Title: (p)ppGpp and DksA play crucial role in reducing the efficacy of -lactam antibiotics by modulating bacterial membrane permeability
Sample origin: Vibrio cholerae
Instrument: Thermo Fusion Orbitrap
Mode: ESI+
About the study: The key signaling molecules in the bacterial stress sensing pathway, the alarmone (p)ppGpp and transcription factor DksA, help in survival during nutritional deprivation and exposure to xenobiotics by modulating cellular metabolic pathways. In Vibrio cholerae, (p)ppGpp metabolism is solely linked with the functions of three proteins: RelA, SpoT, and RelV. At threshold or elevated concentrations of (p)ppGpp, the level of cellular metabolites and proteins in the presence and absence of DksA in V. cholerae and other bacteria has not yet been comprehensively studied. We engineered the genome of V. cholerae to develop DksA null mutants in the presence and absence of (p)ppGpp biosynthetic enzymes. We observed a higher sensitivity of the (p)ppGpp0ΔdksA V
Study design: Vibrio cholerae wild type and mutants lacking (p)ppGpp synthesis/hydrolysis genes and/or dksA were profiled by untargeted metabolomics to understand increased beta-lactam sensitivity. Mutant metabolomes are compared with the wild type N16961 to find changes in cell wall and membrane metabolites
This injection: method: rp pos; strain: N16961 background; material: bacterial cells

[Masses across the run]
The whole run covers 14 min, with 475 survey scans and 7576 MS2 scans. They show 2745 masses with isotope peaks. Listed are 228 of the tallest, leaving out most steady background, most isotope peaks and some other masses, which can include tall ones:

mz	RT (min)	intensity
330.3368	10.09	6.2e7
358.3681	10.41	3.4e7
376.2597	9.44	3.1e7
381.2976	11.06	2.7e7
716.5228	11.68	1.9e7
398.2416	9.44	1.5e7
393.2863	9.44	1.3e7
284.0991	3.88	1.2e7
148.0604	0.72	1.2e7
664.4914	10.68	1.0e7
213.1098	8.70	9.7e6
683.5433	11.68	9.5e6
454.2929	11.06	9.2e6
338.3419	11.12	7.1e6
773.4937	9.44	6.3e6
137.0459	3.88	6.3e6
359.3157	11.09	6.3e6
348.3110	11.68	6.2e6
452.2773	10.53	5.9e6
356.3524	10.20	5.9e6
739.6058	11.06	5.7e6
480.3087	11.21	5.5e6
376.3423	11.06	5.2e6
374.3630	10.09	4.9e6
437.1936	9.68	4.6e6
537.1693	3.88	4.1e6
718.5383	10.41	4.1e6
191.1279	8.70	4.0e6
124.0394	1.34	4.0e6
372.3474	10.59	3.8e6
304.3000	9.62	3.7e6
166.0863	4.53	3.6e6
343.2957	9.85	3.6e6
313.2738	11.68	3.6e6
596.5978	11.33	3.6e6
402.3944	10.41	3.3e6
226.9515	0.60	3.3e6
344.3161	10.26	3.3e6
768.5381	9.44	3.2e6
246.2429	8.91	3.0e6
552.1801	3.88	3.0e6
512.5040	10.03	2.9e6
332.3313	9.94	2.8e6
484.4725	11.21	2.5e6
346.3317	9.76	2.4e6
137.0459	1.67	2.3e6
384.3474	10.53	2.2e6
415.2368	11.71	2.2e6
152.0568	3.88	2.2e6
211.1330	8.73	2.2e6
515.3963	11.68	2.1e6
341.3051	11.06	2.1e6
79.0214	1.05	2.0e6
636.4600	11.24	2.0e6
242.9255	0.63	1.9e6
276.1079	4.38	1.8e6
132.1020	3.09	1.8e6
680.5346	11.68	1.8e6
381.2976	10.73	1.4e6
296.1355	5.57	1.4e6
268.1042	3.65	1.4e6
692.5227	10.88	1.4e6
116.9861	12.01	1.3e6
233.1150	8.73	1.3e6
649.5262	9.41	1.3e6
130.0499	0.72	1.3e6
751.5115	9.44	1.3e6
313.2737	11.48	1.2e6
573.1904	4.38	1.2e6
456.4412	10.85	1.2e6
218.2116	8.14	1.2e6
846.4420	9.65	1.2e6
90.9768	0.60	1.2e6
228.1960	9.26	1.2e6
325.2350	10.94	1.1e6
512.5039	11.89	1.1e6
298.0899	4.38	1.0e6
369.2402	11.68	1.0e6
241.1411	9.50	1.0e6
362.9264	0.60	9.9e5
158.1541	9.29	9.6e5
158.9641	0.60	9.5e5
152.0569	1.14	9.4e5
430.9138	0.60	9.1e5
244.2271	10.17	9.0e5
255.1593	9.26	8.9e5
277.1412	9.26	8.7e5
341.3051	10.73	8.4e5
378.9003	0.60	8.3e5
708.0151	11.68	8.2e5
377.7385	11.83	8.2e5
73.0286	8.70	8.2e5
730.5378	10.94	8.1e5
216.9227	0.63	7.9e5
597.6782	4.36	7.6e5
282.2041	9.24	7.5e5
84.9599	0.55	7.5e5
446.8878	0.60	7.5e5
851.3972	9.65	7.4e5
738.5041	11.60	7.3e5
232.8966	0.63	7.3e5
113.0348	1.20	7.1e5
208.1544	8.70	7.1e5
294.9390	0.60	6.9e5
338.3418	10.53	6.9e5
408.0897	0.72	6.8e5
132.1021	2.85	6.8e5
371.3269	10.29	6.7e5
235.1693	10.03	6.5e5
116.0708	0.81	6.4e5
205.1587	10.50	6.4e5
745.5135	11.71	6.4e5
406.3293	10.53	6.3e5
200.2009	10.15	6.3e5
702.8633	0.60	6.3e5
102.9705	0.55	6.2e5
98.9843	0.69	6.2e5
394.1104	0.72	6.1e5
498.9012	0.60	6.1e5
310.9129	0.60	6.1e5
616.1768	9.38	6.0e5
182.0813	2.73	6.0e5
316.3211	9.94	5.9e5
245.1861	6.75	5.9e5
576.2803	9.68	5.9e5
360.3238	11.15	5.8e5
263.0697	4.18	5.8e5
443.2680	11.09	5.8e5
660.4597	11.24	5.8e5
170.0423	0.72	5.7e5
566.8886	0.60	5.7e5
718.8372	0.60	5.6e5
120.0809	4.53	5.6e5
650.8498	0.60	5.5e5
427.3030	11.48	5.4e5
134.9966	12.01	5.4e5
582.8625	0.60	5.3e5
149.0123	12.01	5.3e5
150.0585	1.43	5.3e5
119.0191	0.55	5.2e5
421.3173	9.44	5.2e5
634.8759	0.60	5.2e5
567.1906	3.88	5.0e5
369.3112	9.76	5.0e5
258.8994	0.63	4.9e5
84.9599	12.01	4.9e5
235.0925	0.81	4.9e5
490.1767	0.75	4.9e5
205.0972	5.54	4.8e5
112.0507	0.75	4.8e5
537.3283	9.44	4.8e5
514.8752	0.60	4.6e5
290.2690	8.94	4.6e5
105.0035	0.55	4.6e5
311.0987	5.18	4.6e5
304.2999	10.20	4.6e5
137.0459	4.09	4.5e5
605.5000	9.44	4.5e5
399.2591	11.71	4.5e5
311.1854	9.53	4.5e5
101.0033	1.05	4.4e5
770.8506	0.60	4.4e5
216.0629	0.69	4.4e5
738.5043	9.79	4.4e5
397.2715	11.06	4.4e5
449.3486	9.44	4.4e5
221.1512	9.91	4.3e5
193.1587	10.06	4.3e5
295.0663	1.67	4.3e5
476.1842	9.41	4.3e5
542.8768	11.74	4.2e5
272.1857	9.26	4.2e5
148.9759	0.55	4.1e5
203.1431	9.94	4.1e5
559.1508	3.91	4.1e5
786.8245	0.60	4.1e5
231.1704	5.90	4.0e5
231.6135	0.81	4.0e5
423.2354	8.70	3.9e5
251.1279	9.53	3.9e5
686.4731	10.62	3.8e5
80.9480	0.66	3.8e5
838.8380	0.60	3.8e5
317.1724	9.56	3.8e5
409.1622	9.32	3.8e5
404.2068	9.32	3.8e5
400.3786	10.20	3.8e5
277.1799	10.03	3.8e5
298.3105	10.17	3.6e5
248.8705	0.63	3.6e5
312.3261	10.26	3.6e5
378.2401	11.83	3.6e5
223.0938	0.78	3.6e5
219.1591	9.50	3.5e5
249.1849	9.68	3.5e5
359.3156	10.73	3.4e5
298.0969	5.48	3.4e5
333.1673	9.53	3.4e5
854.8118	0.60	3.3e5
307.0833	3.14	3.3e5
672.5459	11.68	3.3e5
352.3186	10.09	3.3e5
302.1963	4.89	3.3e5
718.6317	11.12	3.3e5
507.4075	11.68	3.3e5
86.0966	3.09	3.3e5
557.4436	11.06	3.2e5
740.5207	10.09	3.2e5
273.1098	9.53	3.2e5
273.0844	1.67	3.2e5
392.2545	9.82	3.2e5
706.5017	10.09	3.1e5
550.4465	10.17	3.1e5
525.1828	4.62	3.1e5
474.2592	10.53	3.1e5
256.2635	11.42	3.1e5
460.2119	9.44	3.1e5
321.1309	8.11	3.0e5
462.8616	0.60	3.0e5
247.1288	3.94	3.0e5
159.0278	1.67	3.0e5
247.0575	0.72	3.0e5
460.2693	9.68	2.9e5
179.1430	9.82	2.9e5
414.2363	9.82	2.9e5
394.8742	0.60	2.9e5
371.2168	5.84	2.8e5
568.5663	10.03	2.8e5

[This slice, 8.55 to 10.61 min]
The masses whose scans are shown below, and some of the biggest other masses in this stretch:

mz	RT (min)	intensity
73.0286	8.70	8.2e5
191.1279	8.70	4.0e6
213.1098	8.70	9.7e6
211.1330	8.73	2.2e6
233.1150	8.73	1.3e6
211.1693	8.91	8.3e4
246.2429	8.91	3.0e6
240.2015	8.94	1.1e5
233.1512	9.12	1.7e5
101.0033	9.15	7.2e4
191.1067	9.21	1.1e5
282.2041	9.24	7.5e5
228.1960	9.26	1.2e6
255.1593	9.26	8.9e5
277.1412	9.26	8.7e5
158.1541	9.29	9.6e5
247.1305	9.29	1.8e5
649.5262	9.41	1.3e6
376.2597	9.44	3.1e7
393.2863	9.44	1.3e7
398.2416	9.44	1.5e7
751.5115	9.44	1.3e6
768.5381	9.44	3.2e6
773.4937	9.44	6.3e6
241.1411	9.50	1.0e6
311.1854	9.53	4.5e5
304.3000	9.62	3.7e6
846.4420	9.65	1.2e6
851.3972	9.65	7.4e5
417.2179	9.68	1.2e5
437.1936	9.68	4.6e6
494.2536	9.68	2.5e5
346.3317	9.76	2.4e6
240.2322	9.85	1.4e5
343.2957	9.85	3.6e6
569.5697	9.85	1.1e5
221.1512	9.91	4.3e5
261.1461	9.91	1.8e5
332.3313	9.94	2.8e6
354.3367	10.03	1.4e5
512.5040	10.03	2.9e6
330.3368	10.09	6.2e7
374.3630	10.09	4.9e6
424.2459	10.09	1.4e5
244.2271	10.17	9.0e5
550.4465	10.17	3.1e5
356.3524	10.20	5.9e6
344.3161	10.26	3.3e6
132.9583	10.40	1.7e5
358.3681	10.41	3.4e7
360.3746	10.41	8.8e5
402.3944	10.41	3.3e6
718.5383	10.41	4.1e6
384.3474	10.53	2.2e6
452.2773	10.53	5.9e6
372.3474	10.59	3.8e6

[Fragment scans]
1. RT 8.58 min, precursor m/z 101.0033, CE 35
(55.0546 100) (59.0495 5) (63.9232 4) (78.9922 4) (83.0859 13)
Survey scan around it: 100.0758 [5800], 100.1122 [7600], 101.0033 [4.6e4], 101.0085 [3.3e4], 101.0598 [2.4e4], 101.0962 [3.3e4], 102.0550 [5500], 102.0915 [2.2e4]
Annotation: The ion is C2H6NaOS+. Another ion of the same compound would help confirm this. Much of the strong signal is not assigned to this ion. The spectrum may be mixed.

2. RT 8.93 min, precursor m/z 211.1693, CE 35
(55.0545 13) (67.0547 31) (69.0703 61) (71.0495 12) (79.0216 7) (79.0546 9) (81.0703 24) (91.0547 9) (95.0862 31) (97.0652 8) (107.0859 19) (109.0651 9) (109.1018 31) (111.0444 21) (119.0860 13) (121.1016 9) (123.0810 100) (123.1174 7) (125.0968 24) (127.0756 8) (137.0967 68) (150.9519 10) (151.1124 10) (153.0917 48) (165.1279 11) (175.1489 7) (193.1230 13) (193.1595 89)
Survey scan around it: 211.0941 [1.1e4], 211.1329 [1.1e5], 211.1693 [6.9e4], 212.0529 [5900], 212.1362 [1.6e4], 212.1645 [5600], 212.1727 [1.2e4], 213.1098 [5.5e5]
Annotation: Assigned ions: 193.1595 C13H21O+, 123.0810 C8H11O+. C13H23O2+; most likely C13H22O2 as [M+H]+. No structure assigned. Confidence 0.95.

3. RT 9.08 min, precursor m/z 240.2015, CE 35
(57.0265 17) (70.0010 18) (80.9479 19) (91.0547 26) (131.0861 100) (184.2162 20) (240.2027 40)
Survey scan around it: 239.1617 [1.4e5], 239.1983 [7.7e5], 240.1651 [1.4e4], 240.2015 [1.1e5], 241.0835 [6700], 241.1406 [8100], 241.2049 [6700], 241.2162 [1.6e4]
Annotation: Formula: undetermined. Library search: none.

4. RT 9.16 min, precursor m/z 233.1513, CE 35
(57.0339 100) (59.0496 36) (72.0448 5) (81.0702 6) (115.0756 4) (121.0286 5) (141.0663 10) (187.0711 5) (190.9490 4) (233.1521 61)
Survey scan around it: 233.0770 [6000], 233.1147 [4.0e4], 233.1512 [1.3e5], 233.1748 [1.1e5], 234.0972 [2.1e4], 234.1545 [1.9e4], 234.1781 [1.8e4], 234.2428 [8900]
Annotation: The ion is C13H22NaO2+. Another ion of the same compound would help confirm this. Confidence 0.94.

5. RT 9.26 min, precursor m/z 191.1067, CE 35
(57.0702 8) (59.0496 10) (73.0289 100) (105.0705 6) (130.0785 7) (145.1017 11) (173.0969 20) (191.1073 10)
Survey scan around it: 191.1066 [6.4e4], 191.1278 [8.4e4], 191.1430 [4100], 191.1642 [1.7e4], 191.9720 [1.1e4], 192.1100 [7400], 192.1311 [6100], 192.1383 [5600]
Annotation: Assigned product ions: 173.0969 C12H13O+, 73.0289 C3H5O2+. The ion is C12H15O2+. Confidence 0.99.

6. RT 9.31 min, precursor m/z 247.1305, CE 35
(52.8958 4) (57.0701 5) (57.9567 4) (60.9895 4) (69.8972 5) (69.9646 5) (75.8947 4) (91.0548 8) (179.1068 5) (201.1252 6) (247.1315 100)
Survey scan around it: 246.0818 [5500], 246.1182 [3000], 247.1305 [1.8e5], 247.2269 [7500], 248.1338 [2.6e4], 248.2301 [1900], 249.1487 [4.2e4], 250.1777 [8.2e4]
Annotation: The ion is C13H20NaO3+. Another ion of the same compound would help confirm this. Confidence 0.96.

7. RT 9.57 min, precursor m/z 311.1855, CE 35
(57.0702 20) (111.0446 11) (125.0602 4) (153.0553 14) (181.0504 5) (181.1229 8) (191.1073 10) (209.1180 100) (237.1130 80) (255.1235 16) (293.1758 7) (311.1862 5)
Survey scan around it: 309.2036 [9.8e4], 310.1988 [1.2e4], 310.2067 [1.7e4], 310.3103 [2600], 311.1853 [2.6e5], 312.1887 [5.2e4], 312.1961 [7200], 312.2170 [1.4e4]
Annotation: Assigned ions: 237.1130 C13H17O4+, 209.1180 C12H17O3+, 57.0702 C4H9+. C17H27O5+; most likely C17H26O5 as [M+H]+. No structure assigned. Confidence 0.90.

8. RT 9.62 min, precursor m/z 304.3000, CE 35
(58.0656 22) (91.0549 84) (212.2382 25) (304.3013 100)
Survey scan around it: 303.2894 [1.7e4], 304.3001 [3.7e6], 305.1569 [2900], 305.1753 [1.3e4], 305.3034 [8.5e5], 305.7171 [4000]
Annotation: Fragment formulas: 212.2382 C14H30N+, 91.0549 C7H7+, 58.0656 C3H8N+. The ion is C21H38N+. Confidence 1.00. Class: Benzene and substituted derivatives.

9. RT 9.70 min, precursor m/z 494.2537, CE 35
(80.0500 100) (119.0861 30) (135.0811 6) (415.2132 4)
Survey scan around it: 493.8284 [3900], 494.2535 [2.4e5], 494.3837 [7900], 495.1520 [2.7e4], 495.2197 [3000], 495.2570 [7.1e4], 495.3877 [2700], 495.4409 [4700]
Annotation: Peaks explained: 415.2132 C24H31O6+, 135.0811 C9H11O+, 119.0861 C9H11+, 80.0500 C5H6N+. The ion is best explained as C29H36NO6+.

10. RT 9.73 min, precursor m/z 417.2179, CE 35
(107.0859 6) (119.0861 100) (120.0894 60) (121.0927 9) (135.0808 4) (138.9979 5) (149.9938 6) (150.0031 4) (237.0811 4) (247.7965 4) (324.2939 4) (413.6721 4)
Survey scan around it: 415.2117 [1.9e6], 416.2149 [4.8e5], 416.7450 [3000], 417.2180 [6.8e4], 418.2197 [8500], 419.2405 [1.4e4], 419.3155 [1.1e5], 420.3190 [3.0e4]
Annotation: By mass alone: 119.0861 C9H11+, 107.0859 C8H11+. Formula: undetermined. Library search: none.

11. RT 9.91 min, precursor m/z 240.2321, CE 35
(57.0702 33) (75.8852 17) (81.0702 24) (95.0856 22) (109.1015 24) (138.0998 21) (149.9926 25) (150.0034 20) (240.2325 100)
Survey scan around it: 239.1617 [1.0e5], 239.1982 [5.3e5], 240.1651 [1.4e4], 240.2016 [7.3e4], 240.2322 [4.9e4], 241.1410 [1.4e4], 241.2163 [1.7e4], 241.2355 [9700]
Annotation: Peaks explained: 109.1015 C8H13+, 95.0856 C7H11+, 81.0702 C6H9+, 57.0702 C4H9+. Tentative composition C15H30NO+. Confidence 0.73. The spectrum may be mixed.

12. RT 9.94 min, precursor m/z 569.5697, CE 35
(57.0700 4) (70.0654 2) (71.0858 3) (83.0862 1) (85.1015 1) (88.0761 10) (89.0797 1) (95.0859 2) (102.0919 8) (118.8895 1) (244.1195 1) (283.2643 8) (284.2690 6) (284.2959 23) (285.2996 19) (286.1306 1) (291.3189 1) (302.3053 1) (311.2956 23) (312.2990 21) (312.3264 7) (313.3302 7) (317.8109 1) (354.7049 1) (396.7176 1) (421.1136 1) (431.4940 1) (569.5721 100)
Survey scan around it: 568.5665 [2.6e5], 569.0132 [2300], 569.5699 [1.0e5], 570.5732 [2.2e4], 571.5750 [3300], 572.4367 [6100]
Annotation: The ion is C36H74NO3+. What was isolated is the M+1 isotope of that ion. Confidence 0.97.

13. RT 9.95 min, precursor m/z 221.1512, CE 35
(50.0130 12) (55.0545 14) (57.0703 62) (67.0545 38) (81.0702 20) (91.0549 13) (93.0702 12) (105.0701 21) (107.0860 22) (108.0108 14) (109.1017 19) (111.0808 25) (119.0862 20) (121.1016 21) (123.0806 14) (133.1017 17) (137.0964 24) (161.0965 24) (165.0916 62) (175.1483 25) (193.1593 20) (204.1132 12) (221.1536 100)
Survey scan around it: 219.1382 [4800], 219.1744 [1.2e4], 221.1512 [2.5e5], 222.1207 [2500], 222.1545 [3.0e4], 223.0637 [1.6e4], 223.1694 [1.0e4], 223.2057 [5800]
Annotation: The ion is C12H22NaO2+. Another ion of the same compound would help confirm this. Confidence 0.98.

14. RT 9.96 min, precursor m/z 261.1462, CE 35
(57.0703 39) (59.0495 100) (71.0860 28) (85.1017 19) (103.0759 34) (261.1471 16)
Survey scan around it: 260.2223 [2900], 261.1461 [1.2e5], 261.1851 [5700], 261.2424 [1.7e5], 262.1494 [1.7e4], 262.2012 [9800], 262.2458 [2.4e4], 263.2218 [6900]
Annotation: The ion is C14H22NaO3+. Another ion of the same compound would help confirm this. Confidence 0.97.

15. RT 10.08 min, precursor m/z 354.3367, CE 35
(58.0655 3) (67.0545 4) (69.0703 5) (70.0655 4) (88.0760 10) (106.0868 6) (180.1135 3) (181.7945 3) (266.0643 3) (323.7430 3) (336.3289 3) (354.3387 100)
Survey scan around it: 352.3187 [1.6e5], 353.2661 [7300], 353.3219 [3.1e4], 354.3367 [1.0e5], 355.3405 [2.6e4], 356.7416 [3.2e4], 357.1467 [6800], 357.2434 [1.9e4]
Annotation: Peaks explained: 106.0868 C4H12NO2+, 88.0760 C4H10NO+, 70.0655 C4H8N+, 69.0703 C5H9+. The ion is C22H44NO2+. Confidence 0.97.

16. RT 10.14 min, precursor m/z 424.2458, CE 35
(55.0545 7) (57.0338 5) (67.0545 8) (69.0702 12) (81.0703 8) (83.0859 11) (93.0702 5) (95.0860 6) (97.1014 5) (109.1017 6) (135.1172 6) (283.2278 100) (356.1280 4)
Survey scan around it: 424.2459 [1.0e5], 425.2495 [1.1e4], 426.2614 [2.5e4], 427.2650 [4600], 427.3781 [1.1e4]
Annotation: Peaks explained: 283.2278 C17H31O3+, 83.0859 C6H11+, 69.0702 C5H9+. lysophosphatidylethanolamine; LPE 14:1; C19H38NO7P; [M+H]+.

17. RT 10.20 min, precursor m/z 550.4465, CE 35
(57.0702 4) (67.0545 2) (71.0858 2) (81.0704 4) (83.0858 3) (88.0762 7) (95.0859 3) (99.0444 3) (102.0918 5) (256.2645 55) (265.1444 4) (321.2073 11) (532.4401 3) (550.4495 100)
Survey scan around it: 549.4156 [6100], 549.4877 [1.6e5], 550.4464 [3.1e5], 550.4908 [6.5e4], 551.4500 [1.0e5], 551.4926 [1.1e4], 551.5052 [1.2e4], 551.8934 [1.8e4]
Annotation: Assigned ions: 321.2073 C19H29O4+, 256.2645 C16H34NO+. Tentative composition C33H60NO5+. Confidence 0.54.

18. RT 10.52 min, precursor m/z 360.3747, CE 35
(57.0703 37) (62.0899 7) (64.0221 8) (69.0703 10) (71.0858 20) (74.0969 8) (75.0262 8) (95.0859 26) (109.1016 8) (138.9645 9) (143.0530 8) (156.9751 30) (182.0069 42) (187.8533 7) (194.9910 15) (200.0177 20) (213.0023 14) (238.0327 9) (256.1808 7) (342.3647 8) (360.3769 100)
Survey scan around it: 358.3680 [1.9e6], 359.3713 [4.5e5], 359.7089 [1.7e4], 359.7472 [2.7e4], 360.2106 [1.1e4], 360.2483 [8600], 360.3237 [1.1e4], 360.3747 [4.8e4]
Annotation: Tentative composition C22H48NO2+. What was isolated is the M+2 isotope of that ion. The spectrum may be mixed.

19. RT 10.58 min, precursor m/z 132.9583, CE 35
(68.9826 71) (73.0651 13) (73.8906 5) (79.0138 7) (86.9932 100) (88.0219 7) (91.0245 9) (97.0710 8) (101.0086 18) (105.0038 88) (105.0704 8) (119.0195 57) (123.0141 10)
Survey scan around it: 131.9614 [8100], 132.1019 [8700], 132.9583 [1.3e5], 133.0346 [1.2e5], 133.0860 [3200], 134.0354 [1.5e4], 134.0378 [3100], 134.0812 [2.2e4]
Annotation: Formula: undetermined. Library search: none.

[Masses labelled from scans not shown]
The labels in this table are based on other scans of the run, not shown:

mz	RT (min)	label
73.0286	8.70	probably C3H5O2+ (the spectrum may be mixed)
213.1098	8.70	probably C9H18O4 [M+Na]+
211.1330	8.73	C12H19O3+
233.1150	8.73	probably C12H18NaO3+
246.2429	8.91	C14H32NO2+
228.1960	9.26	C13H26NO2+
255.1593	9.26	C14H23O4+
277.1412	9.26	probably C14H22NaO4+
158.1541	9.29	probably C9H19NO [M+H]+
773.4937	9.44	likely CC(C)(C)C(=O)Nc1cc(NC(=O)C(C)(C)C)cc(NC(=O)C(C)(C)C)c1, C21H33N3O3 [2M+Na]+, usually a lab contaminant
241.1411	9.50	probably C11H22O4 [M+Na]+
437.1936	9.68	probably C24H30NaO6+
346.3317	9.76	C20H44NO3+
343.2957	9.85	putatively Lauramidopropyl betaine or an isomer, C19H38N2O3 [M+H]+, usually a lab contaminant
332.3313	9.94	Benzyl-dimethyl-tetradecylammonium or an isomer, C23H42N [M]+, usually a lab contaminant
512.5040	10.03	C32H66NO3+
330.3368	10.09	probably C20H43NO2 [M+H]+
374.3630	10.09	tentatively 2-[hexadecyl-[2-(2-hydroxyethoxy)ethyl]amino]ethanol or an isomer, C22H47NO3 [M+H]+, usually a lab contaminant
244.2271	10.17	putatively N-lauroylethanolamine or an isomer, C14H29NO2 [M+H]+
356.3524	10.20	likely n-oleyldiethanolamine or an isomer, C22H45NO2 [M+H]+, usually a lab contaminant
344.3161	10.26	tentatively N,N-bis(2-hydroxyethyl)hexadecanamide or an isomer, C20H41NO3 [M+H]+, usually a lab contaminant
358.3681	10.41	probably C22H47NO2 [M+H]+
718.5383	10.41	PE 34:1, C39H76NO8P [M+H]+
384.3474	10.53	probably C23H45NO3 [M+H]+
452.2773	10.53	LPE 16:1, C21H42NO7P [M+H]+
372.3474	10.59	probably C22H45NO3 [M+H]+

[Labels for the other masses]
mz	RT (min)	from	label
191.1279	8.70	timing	probably [M+H]+ of the molecule that gives 213.1098 (C9H18O4)
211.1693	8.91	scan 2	probably C13H22O2 [M+H]+
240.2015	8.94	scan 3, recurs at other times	unlabelled (perhaps background, or a peak's tail)
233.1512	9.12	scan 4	probably C13H22NaO2+
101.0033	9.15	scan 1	probably C2H6NaOS+ (the spectrum may be mixed)
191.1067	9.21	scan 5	C12H15O2+
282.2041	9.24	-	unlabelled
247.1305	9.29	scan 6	probably C13H20NaO3+
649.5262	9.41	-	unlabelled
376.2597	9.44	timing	probably [M+H]+ of the molecule that gives 773.4937 (C21H33N3O3), usually a lab contaminant
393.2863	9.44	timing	probably [M+NH4]+ of the molecule that gives 773.4937 (C21H33N3O3), usually a lab contaminant
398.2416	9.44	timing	probably [M+Na]+ of the molecule that gives 773.4937 (C21H33N3O3), usually a lab contaminant
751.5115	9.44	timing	probably [2M+H]+ of the molecule that gives 773.4937 (C21H33N3O3), usually a lab contaminant
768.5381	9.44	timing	probably [2M+NH4]+ of the molecule that gives 773.4937 (C21H33N3O3), usually a lab contaminant
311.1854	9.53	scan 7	probably C17H26O5 [M+H]+
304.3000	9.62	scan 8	C21H38N+
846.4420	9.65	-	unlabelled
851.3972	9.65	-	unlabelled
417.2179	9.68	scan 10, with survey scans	probably an isotope peak of 415.2117
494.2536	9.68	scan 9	C29H36NO6+
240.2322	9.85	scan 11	tentatively C15H30NO+ (the spectrum may be mixed)
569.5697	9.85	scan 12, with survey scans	probably an isotope peak of 568.5663
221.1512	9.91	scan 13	probably C12H22NaO2+
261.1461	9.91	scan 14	probably C14H22NaO3+
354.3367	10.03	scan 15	C22H44NO2+
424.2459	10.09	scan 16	LPE 14:1, C19H38NO7P [M+H]+
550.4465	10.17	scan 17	tentatively C33H60NO5+
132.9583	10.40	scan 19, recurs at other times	unlabelled (perhaps background, or a peak's tail)
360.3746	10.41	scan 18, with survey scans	probably an isotope peak of 358.3681
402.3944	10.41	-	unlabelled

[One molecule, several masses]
- At 8.70 min, 2 masses probably come from one molecule, C9H18O4: 213.1098 [M+Na]+ and 191.1279 [M+H]+.
- At 9.44 min, 6 masses probably come from one molecule, likely CC(C)(C)C(=O)Nc1cc(NC(=O)C(C)(C)C)cc(NC(=O)C(C)(C)C)c1 (C21H33N3O3), usually a lab contaminant: 773.4937 [2M+Na]+, 376.2597 [M+H]+, 398.2416 [M+Na]+, 393.2863 [M+NH4]+, 751.5115 [2M+H]+ and 768.5381 [2M+NH4]+.